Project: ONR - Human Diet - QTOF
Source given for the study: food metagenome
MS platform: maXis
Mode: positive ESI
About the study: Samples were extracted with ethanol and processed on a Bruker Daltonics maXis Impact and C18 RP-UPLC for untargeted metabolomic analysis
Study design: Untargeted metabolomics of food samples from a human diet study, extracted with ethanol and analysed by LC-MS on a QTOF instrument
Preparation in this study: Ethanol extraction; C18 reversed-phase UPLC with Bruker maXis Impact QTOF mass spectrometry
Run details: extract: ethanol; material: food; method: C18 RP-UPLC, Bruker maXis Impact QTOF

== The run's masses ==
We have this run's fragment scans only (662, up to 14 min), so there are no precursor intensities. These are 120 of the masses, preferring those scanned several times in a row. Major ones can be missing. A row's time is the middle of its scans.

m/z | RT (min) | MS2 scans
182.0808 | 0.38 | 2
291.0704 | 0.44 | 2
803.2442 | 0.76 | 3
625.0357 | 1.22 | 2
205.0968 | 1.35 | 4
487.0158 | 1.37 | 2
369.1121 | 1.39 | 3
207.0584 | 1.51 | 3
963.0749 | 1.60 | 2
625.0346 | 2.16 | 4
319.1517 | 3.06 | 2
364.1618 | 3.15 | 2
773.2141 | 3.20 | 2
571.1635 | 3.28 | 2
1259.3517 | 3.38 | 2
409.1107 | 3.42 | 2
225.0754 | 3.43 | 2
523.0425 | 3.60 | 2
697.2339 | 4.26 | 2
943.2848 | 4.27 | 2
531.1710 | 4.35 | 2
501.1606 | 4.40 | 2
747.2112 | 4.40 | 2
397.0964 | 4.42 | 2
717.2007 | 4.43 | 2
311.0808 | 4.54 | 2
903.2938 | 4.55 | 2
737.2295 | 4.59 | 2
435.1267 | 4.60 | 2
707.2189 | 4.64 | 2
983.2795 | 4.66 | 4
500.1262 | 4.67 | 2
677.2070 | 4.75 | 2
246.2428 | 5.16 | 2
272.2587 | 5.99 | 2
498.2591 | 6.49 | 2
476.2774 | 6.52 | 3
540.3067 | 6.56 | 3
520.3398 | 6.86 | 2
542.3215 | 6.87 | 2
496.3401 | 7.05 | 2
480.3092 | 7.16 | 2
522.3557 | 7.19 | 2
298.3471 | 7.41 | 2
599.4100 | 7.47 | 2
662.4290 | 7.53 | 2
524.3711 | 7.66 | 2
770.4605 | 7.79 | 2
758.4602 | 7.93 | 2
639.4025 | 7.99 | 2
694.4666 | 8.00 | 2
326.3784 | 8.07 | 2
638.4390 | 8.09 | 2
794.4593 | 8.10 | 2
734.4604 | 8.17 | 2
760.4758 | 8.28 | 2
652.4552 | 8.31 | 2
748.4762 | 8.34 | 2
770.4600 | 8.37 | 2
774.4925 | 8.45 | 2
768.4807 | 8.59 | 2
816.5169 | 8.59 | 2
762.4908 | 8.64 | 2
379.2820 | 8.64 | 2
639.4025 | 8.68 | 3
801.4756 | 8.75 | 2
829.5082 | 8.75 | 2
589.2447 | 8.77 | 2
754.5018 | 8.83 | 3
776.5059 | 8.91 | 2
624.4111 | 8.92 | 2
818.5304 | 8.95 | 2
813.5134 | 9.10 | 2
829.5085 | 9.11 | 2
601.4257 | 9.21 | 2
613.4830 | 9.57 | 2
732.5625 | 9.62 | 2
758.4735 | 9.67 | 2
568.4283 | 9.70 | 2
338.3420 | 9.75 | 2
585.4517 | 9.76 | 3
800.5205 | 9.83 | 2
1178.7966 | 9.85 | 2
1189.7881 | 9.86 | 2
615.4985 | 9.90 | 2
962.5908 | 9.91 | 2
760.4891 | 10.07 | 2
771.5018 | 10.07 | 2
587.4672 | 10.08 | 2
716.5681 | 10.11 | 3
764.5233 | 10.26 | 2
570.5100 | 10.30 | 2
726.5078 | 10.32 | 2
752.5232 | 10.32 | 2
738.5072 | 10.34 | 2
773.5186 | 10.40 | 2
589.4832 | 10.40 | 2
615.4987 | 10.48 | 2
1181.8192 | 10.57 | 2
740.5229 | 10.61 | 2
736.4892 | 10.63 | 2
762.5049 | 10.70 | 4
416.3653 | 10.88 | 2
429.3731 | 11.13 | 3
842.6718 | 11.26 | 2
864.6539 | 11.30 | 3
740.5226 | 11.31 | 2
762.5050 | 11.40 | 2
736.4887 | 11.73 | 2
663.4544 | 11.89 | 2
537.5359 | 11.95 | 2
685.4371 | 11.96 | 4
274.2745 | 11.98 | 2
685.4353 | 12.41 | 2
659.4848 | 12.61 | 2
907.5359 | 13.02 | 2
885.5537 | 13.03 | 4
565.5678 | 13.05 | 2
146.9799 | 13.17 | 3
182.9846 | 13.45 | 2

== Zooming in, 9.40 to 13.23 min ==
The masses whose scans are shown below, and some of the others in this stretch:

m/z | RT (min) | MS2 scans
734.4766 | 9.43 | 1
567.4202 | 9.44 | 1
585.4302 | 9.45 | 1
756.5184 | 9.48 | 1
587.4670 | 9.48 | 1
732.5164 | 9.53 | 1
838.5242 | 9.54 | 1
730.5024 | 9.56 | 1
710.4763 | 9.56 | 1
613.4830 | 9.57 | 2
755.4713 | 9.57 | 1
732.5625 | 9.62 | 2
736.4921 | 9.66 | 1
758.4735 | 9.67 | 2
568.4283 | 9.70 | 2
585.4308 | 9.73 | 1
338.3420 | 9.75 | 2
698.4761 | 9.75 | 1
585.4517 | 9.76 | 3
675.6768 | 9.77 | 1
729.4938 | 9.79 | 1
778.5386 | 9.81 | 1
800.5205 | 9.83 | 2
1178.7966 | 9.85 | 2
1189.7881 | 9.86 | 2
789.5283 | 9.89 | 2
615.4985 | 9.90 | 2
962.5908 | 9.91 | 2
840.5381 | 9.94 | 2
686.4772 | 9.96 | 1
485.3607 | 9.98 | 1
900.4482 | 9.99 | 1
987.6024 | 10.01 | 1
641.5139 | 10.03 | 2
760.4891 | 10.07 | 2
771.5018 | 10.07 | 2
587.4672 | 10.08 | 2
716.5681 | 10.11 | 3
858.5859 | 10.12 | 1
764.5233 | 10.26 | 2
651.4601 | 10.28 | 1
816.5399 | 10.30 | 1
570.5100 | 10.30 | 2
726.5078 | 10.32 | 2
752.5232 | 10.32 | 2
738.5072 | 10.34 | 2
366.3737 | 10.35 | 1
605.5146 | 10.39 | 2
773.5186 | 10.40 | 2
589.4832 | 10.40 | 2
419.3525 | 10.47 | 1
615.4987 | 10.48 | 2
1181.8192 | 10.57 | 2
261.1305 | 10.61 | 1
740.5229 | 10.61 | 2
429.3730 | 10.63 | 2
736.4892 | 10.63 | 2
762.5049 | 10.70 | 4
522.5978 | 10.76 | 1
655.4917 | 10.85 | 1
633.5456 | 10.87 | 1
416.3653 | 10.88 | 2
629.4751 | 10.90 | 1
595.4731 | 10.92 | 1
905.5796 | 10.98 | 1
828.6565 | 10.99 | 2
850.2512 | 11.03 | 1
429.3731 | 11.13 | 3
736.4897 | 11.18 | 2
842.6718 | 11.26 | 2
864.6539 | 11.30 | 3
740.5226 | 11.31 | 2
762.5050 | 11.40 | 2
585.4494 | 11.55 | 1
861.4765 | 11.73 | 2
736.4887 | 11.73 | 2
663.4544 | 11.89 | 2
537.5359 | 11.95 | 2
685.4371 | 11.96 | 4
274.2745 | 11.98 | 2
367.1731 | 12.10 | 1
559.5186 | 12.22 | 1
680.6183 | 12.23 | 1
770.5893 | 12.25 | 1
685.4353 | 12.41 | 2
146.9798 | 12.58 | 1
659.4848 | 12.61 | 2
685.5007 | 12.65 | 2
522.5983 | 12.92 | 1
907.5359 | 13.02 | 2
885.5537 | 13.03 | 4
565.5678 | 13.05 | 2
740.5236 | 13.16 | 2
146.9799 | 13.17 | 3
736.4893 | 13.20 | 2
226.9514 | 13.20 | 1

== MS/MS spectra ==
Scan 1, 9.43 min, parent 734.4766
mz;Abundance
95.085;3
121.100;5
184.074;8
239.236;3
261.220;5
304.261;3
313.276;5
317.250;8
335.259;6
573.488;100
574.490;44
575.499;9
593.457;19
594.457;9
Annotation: Best ion formula, uncertain: C41H69NO8P+. Estimated probability 0.81. Class: Glycerophospholipids.
Assigned peaks:
- 593.457 C39H61O4+
- 575.499 C37H67O4+
- 261.220 C18H29O+
- 121.100 C9H13+

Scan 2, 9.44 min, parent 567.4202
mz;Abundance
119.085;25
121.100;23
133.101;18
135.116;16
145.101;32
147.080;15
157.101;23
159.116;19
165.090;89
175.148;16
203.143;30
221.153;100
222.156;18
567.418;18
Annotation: Composition C40H55O2+; not identified further. Estimated probability 0.93. Class: Prenol lipids.
Candidates for C40H54O2 [M+H]+, with the chance of each:
- CC(C=CC=C(C)C=CC1=C(C)CC(O)CC1(C)C)=CC=CC=C(C)C=CC=C(C)C=CC1C(C)=CC(=O)CC1(C)C, p=0.13
- none of these, p=0.87
Assigned peaks:
- 567.418 C40H55O2+ (precursor)
- 221.153 C14H21O2+
- 203.143 C14H19O+
- 175.148 C13H19+
- 165.090 C10H13O2+
- 159.116 C12H15+
- 157.101 C12H13+
- 147.080 C10H11O+
- 145.101 C11H13+
- 135.116 C10H15+
- 133.101 C10H13+
- 121.100 C9H13+
- 119.085 C9H11+

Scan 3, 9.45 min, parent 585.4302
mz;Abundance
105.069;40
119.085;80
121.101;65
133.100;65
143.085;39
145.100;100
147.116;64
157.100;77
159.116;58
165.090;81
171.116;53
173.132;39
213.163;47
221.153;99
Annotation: Best ion formula, uncertain: C40H57O3+. Estimated probability 0.55.
Candidates for C40H56O3 [M+H]+, with the chance of each:
- Antheraxanthin, CC(C=CC=C(C)C=CC1=C(C)CC(O)CC1(C)C)=CC=CC=C(C)C=CC=C(C)C=CC12OC1(C)CC(O)CC2(C)C, p=0.14
- capsanthin, CC(C=CC=C(C)C=CC(=O)C1(C)CC(O)CC1(C)C)=CC=CC=C(C)C=CC=C(C)C=CC1=C(C)CC(O)CC1(C)C, p=0.08
- Flavoxanthin, CC(C=CC=C(C)C=CC1C(C)=CC(O)CC1(C)C)=CC=CC=C(C)C=CC=C(C)C1C=C2C(C)(C)CC(O)CC2(C)O1, p=0.04
- none of these, p=0.74
Assigned peaks:
- 221.153 C14H21O2+
- 213.163 C16H21+
- 173.132 C13H17+
- 171.116 C13H15+
- 165.090 C10H13O2+
- 159.116 C12H15+
- 157.100 C12H13+
- 147.116 C11H15+
- 145.100 C11H13+
- 143.085 C11H11+
- 133.100 C10H13+
- 121.101 C9H13+
- 119.085 C9H11+
- 105.069 C8H9+

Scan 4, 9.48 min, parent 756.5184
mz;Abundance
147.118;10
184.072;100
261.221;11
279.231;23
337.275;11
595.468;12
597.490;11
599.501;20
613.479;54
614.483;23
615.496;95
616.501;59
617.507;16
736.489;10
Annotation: Composition C41H75NO9P+; not identified further. Estimated probability 0.95. Class: Glycerophospholipids.
Assigned peaks:
- 616.501 C39H68O5+•
- 615.496 C39H67O5+
- 599.501 C39H67O4+
- 337.275 C24H35N+•
- 279.231 C18H31O2+
- 261.221 C18H29O+
- 184.072 C5H15NO4P+

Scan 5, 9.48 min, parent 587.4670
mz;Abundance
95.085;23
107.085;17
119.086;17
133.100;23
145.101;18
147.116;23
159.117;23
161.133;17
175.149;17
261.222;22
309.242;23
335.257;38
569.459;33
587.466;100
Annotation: Best ion formula, uncertain: C37H63O5+.
Assigned peaks:
- 587.466 C37H63O5+ (precursor)
- 335.257 C21H35O3+
- 309.242 C19H33O3+
- 159.117 C12H15+
- 147.116 C11H15+
- 145.101 C11H13+
- 133.100 C10H13+
- 119.086 C9H11+
- 107.085 C8H11+
- 95.085 C7H11+

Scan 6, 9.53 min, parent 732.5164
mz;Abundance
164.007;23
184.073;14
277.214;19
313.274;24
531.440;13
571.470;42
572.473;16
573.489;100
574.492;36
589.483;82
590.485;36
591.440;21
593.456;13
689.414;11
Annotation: Unassigned.

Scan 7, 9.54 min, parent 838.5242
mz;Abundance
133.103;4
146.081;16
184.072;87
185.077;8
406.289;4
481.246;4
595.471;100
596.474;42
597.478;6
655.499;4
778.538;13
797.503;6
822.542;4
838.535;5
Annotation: Best ion formula, uncertain: C45H77NO11P+. Estimated probability 0.55.
Assigned peaks:
- 595.471 C39H63O4+
- 184.072 C5H15NO4P+
- 146.081 C6H12NO3+

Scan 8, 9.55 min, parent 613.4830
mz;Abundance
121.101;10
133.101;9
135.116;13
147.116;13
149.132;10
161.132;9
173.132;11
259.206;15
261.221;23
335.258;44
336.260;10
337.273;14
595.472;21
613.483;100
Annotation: Composition C39H65O5+; not identified further. Estimated probability 1.00. Class: Glycerolipids.
Assigned peaks:
- 613.483 C39H65O5+ (precursor)
- 595.472 C39H63O4+ loss of H2O
- 337.273 C21H37O3+
- 335.258 C21H35O3+
- 261.221 C18H29O+
- 259.206 C18H27O+
- 173.132 C13H17+
- 161.132 C12H17+
- 149.132 C11H17+
- 147.116 C11H15+
- 135.116 C10H15+
- 133.101 C10H13+
- 121.101 C9H13+

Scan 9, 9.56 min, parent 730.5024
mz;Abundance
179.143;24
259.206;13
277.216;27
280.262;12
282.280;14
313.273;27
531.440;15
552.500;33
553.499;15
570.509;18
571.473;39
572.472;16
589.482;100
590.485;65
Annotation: Best ion formula, uncertain: C39H73NO9P+. Estimated probability 0.86. Class: Glycerophospholipids. A better scan would help confirm this.
Assigned peaks:
- 590.485 C37H66O5+•
- 589.482 C37H65O5+
- 570.509 C34H68NO5+
- 531.440 C34H59O4+
- 313.273 C19H37O3+
- 280.262 C18H34NO+
- 277.216 C18H29O2+
- 179.143 C12H19O+

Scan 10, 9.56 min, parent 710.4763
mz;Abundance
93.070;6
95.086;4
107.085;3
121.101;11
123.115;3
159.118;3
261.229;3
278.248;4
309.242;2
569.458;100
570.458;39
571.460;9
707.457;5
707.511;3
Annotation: Lipid: PE 34:5 (C39H68NO8P, [M+H]+).
Assigned peaks:
- 121.101 C9H13+
- 93.070 C7H9+

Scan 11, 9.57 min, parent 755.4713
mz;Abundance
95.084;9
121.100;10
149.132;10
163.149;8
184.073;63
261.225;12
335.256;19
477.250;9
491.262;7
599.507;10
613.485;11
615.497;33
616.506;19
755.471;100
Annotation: Low-mass fragments fit 149.132 C11H17+.

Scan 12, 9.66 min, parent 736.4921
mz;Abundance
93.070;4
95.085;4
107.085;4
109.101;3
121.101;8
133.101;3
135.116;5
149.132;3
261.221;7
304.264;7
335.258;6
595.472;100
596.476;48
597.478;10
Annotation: Fragments are those of a phosphatidylethanolamine. Mass fits PE 36:6, C41H70NO8P, as [M+H]+.
Assigned peaks:
- 595.472 C39H63O4+
- 335.258 C21H35O3+
- 304.264 C20H34NO+
- 261.221 C18H29O+
- 135.116 C10H15+
- 121.101 C9H13+

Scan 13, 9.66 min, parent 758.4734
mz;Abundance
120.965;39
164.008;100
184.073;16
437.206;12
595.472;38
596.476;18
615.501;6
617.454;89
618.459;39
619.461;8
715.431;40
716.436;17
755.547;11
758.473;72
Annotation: Elutes with scan 12, and the two masses fit one molecule, C41H70NO8P, as [M+H]+ there and [M+Na]+ here. So this ion is probably C41H70NNaO8P+.
Assigned peaks:
- 758.473 C41H70NNaO8P+ (precursor)
- 715.431 C39H65NaO8P+ loss of C2H5N
- 595.472 C39H63O4+
- 164.008 C2H8NNaO4P+

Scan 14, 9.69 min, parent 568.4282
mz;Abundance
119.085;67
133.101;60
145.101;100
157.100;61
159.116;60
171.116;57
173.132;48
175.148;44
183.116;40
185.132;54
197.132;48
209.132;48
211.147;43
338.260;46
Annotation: Formula candidates: C36H59NO2P+, score 0.13. Low-mass fragments fit 173.132 C13H17+, 171.116 C13H15+, 159.116 C12H15+, 157.100 C12H13+, 145.101 C11H13+, 133.101 C10H13+, 119.085 C9H11+.

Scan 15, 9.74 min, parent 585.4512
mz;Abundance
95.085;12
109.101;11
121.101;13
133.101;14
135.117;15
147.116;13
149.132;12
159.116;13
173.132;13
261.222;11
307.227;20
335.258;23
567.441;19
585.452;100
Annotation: Composition C37H61O5+; not identified further. Estimated probability 1.00. Class: Glycerolipids.
Assigned peaks:
- 585.452 C37H61O5+ (precursor)
- 567.441 C37H59O4+ loss of H2O
- 335.258 C21H35O3+
- 307.227 C19H31O3+
- 261.222 C18H29O+
- 173.132 C13H17+
- 159.116 C12H15+
- 149.132 C11H17+
- 147.116 C11H15+
- 135.117 C10H15+
- 133.101 C10H13+
- 121.101 C9H13+
- 109.101 C8H13+
- 95.085 C7H11+

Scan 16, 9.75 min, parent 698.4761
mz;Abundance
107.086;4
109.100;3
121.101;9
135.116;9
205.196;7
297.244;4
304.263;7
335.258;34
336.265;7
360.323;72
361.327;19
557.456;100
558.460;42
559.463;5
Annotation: PE 33:4, C38H68NO8P, [M+H]+; phosphatidylethanolamine by its class-specific fragments.
Assigned peaks:
- 557.456 C36H61O4+
- 360.323 C24H42NO+
- 336.265 C17H39NO3P+
- 335.258 C21H35O3+
- 304.263 C20H34NO+
- 135.116 C10H15+
- 121.101 C9H13+

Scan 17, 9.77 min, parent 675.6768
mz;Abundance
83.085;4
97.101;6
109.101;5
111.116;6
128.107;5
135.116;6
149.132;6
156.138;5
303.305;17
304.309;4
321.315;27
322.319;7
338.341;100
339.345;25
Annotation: Composition C44H87N2O2+; not identified further. Estimated probability 0.99. Class: Fatty Acyls.
Assigned peaks:
- 338.341 C22H44NO+
- 321.315 C22H41O+
- 303.305 C22H39+
- 156.138 C9H18NO+
- 149.132 C11H17+
- 135.116 C10H15+
- 128.107 C7H14NO+
- 111.116 C8H15+
- 109.101 C8H13+
- 97.101 C7H13+
- 83.085 C6H11+

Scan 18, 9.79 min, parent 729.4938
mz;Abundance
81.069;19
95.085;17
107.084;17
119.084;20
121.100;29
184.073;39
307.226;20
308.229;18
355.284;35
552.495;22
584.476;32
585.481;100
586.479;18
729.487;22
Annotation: Low-mass fragments fit 121.100 C9H13+, 95.085 C7H11+, 81.069 C6H9+.

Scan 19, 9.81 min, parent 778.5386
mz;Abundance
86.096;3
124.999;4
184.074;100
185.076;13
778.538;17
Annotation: PC 36:6, C44H76NO8P, [M+H]+; phosphatidylcholine by its class-specific fragments.
Assigned peaks:
- 778.538 C44H77NO8P+ (precursor)
- 184.074 C5H15NO4P+

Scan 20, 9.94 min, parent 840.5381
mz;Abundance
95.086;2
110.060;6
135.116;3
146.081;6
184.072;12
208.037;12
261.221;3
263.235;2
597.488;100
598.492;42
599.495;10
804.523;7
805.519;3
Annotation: Low-mass fragments fit 146.081 C6H12NO3+, 110.060 C6H8NO+.

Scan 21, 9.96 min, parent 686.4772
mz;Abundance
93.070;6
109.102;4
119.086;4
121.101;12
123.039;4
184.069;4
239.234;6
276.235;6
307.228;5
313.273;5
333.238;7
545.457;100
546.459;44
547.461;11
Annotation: Lipid: PE 32:3 (C37H68NO8P, [M+H]+).
Assigned peaks:
- 313.273 C19H37O3+
- 121.101 C9H13+
- 93.070 C7H9+

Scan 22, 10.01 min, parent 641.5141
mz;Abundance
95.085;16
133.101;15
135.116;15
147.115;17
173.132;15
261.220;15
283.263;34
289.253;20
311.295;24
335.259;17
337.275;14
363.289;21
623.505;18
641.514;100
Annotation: Best ion formula, uncertain: C41H69O5+.
Assigned peaks:
- 641.514 C41H69O5+ (precursor)
- 363.289 C23H39O3+
- 283.263 C18H35O2+
- 261.220 C18H29O+
- 173.132 C13H17+
- 147.115 C11H15+
- 135.116 C10H15+
- 133.101 C10H13+
- 95.085 C7H11+

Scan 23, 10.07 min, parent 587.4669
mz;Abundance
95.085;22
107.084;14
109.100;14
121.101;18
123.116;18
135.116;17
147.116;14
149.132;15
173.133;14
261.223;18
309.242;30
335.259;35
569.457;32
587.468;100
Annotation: Composition C37H63O5+; not identified further. Estimated probability 0.98. Class: Glycerolipids.
Assigned peaks:
- 587.468 C37H63O5+ (precursor)
- 569.457 C37H61O4+ loss of H2O
- 309.242 C19H33O3+
- 173.133 C13H17+
- 149.132 C11H17+
- 147.116 C11H15+
- 135.116 C10H15+
- 123.116 C9H15+
- 121.101 C9H13+
- 109.100 C8H13+
- 107.084 C8H11+
- 95.085 C7H11+

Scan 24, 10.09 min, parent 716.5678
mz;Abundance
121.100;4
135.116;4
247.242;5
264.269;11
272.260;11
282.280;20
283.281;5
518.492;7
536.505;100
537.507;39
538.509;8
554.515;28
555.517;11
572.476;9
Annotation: Best ion formula, uncertain: C40H78NO9+. A better scan would help confirm this.

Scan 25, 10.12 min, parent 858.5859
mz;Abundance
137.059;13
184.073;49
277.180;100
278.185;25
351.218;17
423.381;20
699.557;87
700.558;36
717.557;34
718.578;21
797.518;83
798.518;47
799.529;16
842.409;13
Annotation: Best ion formula, uncertain: C46H85NO11P+. Estimated probability 0.58.
Assigned peaks:
- 799.529 C43H78NO10P+•
- 797.518 C43H76NO10P+•
- 717.557 C44H78O5P+
- 699.557 C44H75O6+
- 423.381 C27H51O3+
- 351.218 C23H29NO2+•
- 277.180 C17H25O3+
- 184.073 C5H15NO4P+
- 137.059 C8H9O2+

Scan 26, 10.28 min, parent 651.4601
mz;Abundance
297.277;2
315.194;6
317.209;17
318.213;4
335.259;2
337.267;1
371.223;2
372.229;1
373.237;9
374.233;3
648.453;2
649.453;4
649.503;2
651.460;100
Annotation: Best ion formula, uncertain: C39H64NaO6+.
Assigned peaks:
- 651.460 C39H64NaO6+ (precursor)
- 373.237 C23H33O4+
- 315.194 C20H27O3+
- 297.277 C19H37O2+

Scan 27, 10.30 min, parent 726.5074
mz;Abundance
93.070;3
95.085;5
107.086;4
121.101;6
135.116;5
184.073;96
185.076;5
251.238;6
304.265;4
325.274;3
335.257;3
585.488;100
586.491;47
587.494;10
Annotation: Composition C40H73NO8P+; not identified further. Estimated probability 0.99. Class: Glycerophospholipids.
Assigned peaks:
- 585.488 C38H65O4+
- 184.073 C5H15NO4P+
- 135.116 C10H15+
- 121.101 C9H13+
- 107.086 C8H11+
- 95.085 C7H11+

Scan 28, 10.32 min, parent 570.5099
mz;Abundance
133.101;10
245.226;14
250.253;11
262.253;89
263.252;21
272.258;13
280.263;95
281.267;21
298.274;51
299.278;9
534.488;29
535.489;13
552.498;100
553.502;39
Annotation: Ion C34H68NO5+, likely [M+H]+ of C34H67NO5; structure open. Estimated probability 0.99.
Assigned peaks:
- 552.498 C34H66NO4+ loss of H2O
- 534.488 C34H64NO3+ loss of 2 H2O
- 298.274 C18H36NO2+
- 280.263 C18H34NO+
- 272.258 C16H34NO2+
- 262.253 C18H32N+
- 250.253 C17H32N+
- 245.226 C18H29+
- 133.101 C10H13+

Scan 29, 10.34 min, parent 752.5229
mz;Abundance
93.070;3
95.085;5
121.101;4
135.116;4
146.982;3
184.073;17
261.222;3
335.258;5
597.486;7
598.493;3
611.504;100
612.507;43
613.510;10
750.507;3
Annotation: Composition C42H75NO8P+; not identified further. Estimated probability 0.99. Class: Glycerophospholipids.
Assigned peaks:
- 611.504 C40H67O4+
- 597.486 C39H65O4+
- 335.258 C21H35O3+
- 184.073 C5H15NO4P+
- 121.101 C9H13+
- 95.085 C7H11+

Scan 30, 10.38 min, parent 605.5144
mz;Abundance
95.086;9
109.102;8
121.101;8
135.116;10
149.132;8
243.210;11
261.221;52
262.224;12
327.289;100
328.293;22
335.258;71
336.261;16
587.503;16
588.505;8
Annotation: Ion C38H69O5+, likely [M+H]+ of C38H68O5; structure open. Estimated probability 1.00. Class: Glycerolipids.
Assigned peaks:
- 587.503 C38H67O4+ loss of H2O
- 335.258 C21H35O3+
- 327.289 C20H39O3+
- 261.221 C18H29O+
- 243.210 C18H27+
- 149.132 C11H17+
- 135.116 C10H15+
- 121.101 C9H13+
- 109.102 C8H13+
- 95.086 C7H11+

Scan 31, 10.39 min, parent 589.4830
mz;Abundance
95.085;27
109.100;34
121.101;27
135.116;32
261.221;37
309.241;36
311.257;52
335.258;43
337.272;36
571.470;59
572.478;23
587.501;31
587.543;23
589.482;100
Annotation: Composition C37H65O5+; not identified further. Estimated probability 1.00. Class: Glycerolipids.
Assigned peaks:
- 589.482 C37H65O5+ (precursor)
- 572.478 C37H64O4+•
- 571.470 C37H63O4+ loss of H2O
- 337.272 C21H37O3+
- 335.258 C21H35O3+
- 311.257 C19H35O3+
- 309.241 C19H33O3+
- 261.221 C18H29O+
- 135.116 C10H15+
- 121.101 C9H13+
- 109.100 C8H13+
- 95.085 C7H11+

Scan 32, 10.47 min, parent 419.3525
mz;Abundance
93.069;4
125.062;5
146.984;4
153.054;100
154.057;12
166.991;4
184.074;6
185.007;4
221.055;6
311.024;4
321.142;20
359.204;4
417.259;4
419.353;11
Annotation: Ion C27H47O3+, likely [M+H]+ of C27H46O3; structure open. A better scan would help confirm this. Estimated probability 0.83.
Candidates for C27H46O3 [M+H]+, with the chance of each:
- CCCCCCCCCCCCCCCCCCCCC1=CC(=O)C=C(OC)C1=O (in silico), p=0.07
- COc1c(O)cc(O)cc1CCC(C)CCCC(C)CCCC(C)CCC=C(C)C, p=0.03
- none of these, p=0.90
Assigned peaks:
- 419.353 C27H47O3+ (precursor)
- 153.054 C8H9O3+

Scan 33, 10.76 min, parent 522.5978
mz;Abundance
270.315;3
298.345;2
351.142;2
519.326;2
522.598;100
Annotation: Composition C36H76N+; not identified further. Estimated probability 0.99. Class: Organonitrogen compounds.
Assigned peaks:
- 522.598 C36H76N+ (precursor)
- 298.345 C20H44N+
- 270.315 C18H40N+

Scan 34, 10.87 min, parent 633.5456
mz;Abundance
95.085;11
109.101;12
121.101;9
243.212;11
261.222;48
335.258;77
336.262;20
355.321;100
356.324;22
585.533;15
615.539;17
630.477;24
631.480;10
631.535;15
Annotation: Ion C40H73O5+, likely [M+H]+ of C40H72O5; structure open. Estimated probability 0.98. Class: Glycerolipids.
Assigned peaks:
- 355.321 C22H43O3+
- 335.258 C21H35O3+
- 121.101 C9H13+
- 109.101 C8H13+
- 95.085 C7H11+

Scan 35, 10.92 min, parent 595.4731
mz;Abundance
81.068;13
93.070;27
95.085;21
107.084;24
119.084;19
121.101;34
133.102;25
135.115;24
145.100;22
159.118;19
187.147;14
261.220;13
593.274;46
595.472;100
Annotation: Composition C39H63O4+; not identified further.

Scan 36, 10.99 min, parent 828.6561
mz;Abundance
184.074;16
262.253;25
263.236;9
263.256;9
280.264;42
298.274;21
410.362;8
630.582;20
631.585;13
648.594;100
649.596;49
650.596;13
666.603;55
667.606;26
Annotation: Composition C47H90NO10+; not identified further. Estimated probability 0.99. Class: Sphingolipids.
Assigned peaks:
- 666.603 C41H80NO5+
- 631.585 C38H79O6+
- 630.582 C41H76NO3+
- 410.362 C25H48NO3+
- 298.274 C18H36NO2+
- 280.264 C18H34NO+
- 263.236 C18H31O+
- 262.253 C18H32N+

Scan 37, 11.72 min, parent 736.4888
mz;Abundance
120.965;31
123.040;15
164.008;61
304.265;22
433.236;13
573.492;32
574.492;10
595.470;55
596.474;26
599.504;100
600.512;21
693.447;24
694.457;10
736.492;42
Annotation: Composition C39H72NNaO8P+; not identified further. Estimated probability 0.97. Class: Glycerophospholipids.
Assigned peaks:
- 736.492 C39H72NNaO8P+ (precursor)
- 693.447 C37H67NaO8P+ loss of C2H5N
- 600.512 C35H71NO4P+
- 164.008 C2H8NNaO4P+
- 123.040 C5H8NaO2+

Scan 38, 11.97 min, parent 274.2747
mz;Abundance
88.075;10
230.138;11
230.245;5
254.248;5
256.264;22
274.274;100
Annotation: Composition C16H36NO2+; not identified further. Estimated probability 1.00.
Assigned peaks:
- 274.274 C16H36NO2+ (precursor)
- 256.264 C16H34NO+ loss of H2O
- 88.075 C4H10NO+

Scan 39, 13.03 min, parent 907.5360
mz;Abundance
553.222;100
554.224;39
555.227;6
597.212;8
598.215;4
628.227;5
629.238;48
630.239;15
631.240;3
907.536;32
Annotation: Best ion formula, uncertain: C55H72N4NaO6+. Estimated probability 0.51.
Candidates for C55H72N4O6 [M+Na]+, with the chance of each:
- Pheophytin-b, C=Cc1c(C)c2cc3nc(c4c5[nH]c(cc6nc(cc1[nH]2)C(C=O)=C6CC)c(C)c5C(=O)C4C(=O)OC)C(CCC(=O)OCC=C(C)CCCC(C)CCCC(C)CCCC(C)C)C3C, p=0.13
- none of these, p=0.87
Assigned peaks:
- 907.536 C55H72N4NaO6+ (precursor)
- 598.215 C36H33NNaO6+

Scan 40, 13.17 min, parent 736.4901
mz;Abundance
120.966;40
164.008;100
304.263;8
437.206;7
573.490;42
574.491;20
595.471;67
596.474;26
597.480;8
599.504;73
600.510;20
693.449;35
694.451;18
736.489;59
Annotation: Ion C39H72NNaO8P+, likely [M+Na]+ of C39H72NO8P; structure open. Estimated probability 0.98. Class: Glycerophospholipids.
Assigned peaks:
- 736.489 C39H72NNaO8P+ (precursor)
- 694.451 C37H68NaO8P+•
- 437.206 C21H35NaO6P+
- 304.263 C20H34NO+
- 164.008 C2H8NNaO4P+

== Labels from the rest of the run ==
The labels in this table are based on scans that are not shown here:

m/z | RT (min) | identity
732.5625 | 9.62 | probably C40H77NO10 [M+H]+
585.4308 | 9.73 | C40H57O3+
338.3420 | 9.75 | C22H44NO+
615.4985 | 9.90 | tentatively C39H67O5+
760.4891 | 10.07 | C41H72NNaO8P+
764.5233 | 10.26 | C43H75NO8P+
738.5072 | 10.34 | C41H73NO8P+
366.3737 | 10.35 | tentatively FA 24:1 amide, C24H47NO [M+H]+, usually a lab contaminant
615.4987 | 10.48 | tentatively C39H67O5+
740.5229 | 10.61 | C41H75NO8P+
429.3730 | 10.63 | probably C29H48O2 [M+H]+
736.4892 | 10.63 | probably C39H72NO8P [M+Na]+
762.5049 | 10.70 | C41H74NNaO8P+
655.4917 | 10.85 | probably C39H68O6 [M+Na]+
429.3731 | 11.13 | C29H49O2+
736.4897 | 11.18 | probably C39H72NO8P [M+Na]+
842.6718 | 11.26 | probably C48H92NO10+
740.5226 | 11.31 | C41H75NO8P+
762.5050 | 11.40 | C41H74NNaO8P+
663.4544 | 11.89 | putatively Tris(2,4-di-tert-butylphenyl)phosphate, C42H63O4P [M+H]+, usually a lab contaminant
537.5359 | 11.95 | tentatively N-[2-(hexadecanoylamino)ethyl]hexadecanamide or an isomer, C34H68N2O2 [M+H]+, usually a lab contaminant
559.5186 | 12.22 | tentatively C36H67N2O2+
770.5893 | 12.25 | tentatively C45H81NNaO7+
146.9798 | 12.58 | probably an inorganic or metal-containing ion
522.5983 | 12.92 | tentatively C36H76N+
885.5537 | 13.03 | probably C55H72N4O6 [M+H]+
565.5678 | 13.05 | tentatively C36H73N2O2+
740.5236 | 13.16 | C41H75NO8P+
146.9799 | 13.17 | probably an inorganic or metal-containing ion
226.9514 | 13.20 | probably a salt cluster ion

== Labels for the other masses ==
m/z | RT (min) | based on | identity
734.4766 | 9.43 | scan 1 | tentatively C41H69NO8P+
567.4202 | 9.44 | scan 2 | C40H55O2+
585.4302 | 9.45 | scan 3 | tentatively C40H57O3+
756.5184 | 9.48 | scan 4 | C41H75NO9P+
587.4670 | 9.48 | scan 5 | tentatively C37H63O5+
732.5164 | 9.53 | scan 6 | unknown
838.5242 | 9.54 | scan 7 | tentatively C45H77NO11P+
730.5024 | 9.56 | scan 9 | tentatively C39H73NO9P+
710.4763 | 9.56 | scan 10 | PE 34:5, C39H68NO8P [M+H]+
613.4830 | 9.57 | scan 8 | C39H65O5+
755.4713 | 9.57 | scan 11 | unknown
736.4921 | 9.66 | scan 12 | PE 36:6, C41H70NO8P [M+H]+
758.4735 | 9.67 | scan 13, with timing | probably [M+Na]+ of the molecule that gives 736.4921 (PE 36:6)
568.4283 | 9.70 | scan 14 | unknown
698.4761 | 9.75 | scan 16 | PE 33:4, C38H68NO8P [M+H]+
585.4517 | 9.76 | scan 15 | C37H61O5+
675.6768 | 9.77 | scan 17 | C44H87N2O2+
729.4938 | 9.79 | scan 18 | unknown
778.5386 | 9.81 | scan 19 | PC 36:6, C44H76NO8P [M+H]+
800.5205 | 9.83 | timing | probably [M+Na]+ of the molecule that gives 778.5386 (PC 36:6)
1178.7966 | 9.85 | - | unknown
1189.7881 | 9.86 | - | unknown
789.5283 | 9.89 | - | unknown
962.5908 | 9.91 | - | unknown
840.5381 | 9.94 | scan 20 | unknown
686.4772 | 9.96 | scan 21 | PE 32:3, C37H68NO8P [M+H]+
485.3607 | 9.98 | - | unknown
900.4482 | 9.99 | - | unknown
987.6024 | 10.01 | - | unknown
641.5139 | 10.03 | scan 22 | tentatively C41H69O5+
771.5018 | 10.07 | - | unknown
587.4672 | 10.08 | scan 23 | C37H63O5+
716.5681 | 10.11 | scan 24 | tentatively C40H78NO9+
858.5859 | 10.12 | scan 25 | tentatively C46H85NO11P+
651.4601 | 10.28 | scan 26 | tentatively C39H64NaO6+
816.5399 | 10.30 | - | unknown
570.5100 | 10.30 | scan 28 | probably C34H67NO5 [M+H]+
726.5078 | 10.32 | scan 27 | C40H73NO8P+
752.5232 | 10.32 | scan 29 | C42H75NO8P+
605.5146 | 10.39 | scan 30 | probably C38H68O5 [M+H]+
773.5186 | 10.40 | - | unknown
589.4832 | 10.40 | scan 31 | C37H65O5+
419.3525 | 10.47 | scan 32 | probably C27H46O3 [M+H]+
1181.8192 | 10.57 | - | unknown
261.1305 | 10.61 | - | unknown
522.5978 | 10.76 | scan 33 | C36H76N+
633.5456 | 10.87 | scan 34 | probably C40H72O5 [M+H]+
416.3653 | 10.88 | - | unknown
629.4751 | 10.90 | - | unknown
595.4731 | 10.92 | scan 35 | probably C39H63O4+
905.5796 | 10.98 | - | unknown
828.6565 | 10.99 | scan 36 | C47H90NO10+
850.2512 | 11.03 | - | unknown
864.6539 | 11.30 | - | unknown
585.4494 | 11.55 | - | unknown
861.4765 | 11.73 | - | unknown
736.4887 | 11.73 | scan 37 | C39H72NNaO8P+
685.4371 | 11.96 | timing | probably [M+Na]+ of the molecule that gives 663.4544 (putatively Tris(2,4-di-tert-butylphenyl)phosphate), usually a lab contaminant
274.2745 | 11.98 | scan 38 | C16H36NO2+
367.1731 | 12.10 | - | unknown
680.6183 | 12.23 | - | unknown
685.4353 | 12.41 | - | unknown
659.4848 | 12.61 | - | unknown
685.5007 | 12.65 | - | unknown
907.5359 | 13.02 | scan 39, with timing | probably [M+Na]+ of the molecule that gives 885.5537 (C55H72N4O6)
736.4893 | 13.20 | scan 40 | probably C39H72NO8P [M+Na]+

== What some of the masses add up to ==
- At 9.66 min, 2 masses probably come from one molecule, PE 36:6 (C41H70NO8P): 736.4921 [M+H]+ and 758.4735 [M+Na]+.
- At 9.81 min, 2 masses probably come from one molecule, PC 36:6 (C44H76NO8P): 778.5386 [M+H]+ and 800.5205 [M+Na]+.
- At 11.89 min, 2 masses probably come from one molecule, putatively Tris(2,4-di-tert-butylphenyl)phosphate (C42H63O4P), usually a lab contaminant: 663.4544 [M+H]+ and 685.4371 [M+Na]+.
- At 13.03 min, 2 masses probably come from one molecule, C55H72N4O6: 885.5537 [M+H]+ and 907.5359 [M+Na]+.